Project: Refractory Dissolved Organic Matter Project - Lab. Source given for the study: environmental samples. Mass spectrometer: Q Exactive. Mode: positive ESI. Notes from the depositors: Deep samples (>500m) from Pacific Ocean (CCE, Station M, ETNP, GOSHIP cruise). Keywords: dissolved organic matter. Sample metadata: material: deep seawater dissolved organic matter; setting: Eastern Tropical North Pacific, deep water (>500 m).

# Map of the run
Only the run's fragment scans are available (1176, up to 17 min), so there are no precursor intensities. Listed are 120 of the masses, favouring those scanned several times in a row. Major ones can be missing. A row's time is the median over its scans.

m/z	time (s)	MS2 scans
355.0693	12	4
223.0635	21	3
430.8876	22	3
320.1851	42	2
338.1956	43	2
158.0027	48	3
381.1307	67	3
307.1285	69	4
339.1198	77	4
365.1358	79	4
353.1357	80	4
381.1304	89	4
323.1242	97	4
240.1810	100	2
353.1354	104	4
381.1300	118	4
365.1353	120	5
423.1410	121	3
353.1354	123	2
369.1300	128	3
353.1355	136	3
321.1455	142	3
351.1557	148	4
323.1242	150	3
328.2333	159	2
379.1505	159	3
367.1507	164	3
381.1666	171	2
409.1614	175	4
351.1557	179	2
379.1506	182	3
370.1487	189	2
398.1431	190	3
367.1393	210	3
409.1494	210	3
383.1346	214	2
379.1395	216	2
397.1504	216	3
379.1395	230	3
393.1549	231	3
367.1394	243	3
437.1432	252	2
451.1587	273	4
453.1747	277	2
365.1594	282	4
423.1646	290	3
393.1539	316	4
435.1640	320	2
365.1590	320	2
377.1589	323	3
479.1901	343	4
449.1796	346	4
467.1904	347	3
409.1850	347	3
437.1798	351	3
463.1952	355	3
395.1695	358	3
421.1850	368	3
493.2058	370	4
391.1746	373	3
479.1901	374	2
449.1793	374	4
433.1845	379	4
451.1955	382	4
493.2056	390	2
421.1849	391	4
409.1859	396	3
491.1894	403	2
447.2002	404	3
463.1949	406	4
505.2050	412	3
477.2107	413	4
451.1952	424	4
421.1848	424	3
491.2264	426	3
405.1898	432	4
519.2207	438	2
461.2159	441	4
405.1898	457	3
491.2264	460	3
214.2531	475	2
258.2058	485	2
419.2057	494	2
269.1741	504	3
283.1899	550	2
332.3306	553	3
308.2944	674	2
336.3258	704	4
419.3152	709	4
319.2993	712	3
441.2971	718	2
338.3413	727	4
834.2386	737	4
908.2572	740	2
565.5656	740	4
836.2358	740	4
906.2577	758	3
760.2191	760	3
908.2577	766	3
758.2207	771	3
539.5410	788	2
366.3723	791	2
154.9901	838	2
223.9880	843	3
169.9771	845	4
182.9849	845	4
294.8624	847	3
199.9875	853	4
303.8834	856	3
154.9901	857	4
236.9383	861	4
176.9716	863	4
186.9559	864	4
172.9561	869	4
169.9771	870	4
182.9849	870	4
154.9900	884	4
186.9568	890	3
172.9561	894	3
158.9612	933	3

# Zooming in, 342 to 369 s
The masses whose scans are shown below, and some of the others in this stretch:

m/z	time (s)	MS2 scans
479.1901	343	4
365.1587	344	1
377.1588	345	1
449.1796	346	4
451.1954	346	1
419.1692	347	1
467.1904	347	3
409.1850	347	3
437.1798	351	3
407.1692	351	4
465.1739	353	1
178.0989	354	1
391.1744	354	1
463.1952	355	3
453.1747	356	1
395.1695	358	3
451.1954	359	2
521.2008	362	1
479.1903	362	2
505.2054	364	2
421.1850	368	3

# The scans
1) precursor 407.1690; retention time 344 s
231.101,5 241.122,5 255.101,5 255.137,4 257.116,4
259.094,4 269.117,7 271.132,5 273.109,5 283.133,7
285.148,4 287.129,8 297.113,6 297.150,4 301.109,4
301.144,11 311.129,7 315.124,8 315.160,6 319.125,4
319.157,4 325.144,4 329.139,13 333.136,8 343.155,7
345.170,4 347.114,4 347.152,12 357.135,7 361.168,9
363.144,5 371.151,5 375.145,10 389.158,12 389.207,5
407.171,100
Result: Ion C21H27O8+, likely [M+H]+ of C21H26O8; structure open.

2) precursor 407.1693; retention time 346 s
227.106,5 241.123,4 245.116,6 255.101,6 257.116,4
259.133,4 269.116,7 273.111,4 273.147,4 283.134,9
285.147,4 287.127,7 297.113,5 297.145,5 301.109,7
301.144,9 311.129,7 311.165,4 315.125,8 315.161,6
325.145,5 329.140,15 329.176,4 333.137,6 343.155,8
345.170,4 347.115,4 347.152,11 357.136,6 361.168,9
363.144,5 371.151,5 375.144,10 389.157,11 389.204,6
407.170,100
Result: Ion C21H27O8+, likely [M+H]+ of C21H26O8; structure open.

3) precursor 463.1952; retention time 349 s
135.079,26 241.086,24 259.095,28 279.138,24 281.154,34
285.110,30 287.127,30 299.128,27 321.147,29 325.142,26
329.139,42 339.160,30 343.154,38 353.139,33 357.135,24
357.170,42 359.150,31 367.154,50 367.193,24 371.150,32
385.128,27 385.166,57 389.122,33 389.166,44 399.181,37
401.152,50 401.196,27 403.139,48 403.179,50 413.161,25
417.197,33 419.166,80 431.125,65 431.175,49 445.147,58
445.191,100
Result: Ion C24H31O9+, likely [M+H]+ of C24H30O9; structure open.

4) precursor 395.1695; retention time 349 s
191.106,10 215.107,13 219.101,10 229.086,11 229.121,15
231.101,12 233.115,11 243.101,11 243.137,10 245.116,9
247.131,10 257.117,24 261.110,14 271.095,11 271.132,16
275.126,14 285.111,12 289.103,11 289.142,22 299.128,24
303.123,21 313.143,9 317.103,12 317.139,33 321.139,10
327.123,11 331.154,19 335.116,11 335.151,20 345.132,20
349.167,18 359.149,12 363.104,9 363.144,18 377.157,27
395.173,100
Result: Neutral losses: H2O to 377.157, C6H12O6 to 215.107. No formula scored well. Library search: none.

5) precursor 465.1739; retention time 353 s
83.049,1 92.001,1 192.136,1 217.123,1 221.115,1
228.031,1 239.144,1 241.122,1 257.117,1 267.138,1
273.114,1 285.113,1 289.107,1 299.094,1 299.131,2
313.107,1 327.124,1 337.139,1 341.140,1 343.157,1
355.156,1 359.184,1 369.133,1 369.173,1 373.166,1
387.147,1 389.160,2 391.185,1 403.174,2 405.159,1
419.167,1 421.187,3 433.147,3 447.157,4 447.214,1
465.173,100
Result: Ion formula probably C23H29O10+. A better scan would help confirm this.

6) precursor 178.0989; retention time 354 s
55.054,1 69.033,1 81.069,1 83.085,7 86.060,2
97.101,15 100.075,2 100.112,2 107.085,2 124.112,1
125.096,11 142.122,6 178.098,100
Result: [M+H]+ of C8H16ClNO; best candidate, uncertain: 8-chlorooctanamide, NC(=O)CCCCCCCCl.
Peak assignments:
- 55.054 C4H7+
- 69.033 C4H5O+
- 81.069 C6H9+
- 83.085 C6H11+ (C2H6ClNO lost)
- 86.060 C4H8NO+ (C4H9Cl lost)
- 97.101 C7H13+ (CH4ClNO lost)
- 100.075 C5H10NO+ (C3H7Cl lost)
- 100.112 C6H14N+ (C2H3ClO lost)
- 124.112 C8H14N+
- 142.122 C8H16NO+ (HCl lost)
- 178.098 C8H17ClNO+ precursor
Possible structures for C8H16ClNO [M+H]+ (probability):
- 8-chlorooctanamide, NC(=O)CCCCCCCCl, p=0.64
- something else, p=0.36

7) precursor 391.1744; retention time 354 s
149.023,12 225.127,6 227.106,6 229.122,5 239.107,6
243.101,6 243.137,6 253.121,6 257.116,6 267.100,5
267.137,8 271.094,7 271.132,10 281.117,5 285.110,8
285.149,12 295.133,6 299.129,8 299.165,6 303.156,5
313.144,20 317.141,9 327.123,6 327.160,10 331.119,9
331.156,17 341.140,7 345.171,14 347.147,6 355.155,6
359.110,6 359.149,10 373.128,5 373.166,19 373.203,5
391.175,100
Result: Ion C21H27O7+, likely [M+H]+ of C21H26O7; structure open.

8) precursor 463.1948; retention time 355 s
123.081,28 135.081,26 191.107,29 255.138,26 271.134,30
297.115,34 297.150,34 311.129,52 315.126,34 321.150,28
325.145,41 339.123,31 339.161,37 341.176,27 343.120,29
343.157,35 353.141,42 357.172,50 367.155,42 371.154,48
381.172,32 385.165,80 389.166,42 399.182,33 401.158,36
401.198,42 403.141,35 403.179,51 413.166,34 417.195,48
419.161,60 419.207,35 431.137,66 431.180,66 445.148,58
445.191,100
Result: The ion is C24H31O9+. A better scan would help confirm this.

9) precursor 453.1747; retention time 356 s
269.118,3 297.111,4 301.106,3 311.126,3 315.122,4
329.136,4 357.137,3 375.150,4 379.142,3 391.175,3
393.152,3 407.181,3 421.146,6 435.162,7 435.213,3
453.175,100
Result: Ion formula probably C22H29O10+.

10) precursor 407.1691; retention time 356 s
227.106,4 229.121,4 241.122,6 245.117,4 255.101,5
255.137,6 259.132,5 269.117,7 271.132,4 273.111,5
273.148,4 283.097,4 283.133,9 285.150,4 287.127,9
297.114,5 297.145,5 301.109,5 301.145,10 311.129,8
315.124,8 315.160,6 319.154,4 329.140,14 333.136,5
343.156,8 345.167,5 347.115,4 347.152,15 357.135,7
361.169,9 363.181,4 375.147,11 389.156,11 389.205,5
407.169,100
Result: Ion formula probably C21H27O8+. A better scan would help confirm this.

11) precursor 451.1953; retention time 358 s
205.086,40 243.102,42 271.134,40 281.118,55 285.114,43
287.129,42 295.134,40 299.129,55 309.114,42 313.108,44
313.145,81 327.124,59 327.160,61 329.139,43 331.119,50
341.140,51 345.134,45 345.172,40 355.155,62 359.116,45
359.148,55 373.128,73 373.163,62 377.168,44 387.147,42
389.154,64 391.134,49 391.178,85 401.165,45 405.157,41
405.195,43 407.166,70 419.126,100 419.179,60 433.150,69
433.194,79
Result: Ion formula probably C23H31O9+. A better scan would help confirm this.

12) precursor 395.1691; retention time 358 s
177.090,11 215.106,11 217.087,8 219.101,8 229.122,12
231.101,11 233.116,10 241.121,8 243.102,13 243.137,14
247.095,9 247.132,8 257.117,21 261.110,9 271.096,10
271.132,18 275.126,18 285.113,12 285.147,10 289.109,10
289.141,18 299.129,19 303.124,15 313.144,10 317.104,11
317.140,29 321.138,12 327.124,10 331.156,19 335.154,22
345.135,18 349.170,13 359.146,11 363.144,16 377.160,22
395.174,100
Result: Neutral losses: C6H10O5 to 233.116, C6H12O6 to 215.106. No formula scored well. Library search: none.

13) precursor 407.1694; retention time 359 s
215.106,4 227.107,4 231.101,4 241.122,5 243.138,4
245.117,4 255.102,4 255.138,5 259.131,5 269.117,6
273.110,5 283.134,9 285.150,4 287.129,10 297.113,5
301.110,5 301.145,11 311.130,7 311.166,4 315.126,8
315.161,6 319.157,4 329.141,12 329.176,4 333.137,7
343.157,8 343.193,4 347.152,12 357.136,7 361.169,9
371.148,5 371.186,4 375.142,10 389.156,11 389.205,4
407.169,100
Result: Ion formula probably C21H27O8+. A better scan would help confirm this.

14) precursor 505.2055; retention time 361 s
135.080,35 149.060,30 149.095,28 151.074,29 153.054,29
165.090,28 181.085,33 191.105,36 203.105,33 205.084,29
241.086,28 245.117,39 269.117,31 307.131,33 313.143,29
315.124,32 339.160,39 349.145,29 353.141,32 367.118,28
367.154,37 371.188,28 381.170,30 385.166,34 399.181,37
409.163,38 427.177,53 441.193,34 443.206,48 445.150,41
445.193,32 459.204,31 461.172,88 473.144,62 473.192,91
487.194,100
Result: Ion formula probably C26H33O10+.
Peak assignments:
- 135.080 C9H11O+
- 149.060 C9H9O2+
- 149.095 C10H13O+
- 151.074 C9H11O2+
- 153.054 C8H9O3+
- 165.090 C10H13O2+
- 181.085 C10H13O3+
- 203.105 C13H15O2+
- 241.086 C15H13O3+
- 245.117 C15H17O3+
- 269.117 C17H17O3+
- 307.131 C20H19O3+
- 313.143 C19H21O4+
- 367.154 C22H23O5+
- 409.163 C24H25O6+
- 443.206 C25H31O7+ (CH2O3 lost)
- 445.150 C23H25O9+ (C3H8O lost)
- 487.194 C26H31O9+ (H2O lost)

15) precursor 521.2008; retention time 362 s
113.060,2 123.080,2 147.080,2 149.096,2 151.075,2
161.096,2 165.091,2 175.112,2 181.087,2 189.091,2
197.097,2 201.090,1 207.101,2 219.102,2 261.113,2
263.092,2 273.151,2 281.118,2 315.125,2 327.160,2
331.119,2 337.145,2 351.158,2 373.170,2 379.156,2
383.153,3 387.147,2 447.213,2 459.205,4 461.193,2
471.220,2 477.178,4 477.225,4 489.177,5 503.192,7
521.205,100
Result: Neutral losses: C12H20O10 to 197.097. By mass alone: 165.091 C10H13O2+, 123.080 C8H11O+, 113.060 C6H9O2+. No formula scored well. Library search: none.

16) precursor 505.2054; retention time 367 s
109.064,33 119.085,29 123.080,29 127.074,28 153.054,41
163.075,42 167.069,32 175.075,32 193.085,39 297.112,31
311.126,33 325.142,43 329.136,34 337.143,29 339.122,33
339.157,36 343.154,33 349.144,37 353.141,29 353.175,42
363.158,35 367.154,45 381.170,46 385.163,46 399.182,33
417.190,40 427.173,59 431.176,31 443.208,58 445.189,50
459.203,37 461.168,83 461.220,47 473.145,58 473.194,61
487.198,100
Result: Ion formula probably C26H33O10+.
Peak assignments:
- 109.064 C7H9O+
- 119.085 C9H11+
- 123.080 C8H11O+
- 127.074 C7H11O2+
- 153.054 C8H9O3+
- 163.075 C10H11O2+
- 167.069 C9H11O3+
- 175.075 C11H11O2+
- 193.085 C11H13O3+
- 297.112 C18H17O4+
- 311.126 C19H19O4+
- 325.142 C20H21O4+
- 329.136 C19H21O5+
- 337.143 C21H21O4+
- 339.122 C20H19O5+
- 339.157 C21H23O4+
- 343.154 C20H23O5+
- 353.175 C22H25O4+
- 363.158 C23H23O4+
- 367.154 C22H23O5+
- 385.163 C22H25O6+
- 417.190 C23H29O7+ (C3H4O3 lost)
- 427.173 C24H27O7+ (C2H6O3 lost)

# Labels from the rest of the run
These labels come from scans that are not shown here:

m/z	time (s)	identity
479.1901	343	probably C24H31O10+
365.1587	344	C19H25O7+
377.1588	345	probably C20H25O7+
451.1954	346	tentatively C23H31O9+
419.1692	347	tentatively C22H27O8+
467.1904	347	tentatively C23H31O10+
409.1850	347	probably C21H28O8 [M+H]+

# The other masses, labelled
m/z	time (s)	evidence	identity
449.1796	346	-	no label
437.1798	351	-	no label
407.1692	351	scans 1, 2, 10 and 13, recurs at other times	probably C21H26O8 [M+H]+ (perhaps background, or a peak's tail)
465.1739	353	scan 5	tentatively C23H29O10+
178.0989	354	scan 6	tentatively 8-chlorooctanamide, C8H16ClNO [M+H]+
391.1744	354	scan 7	probably C21H26O7 [M+H]+
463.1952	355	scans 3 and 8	probably C24H30O9 [M+H]+
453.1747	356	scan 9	tentatively C22H29O10+
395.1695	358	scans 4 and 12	no label
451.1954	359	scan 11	tentatively C23H31O9+
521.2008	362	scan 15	no label
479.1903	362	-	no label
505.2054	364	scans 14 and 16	tentatively C26H33O10+
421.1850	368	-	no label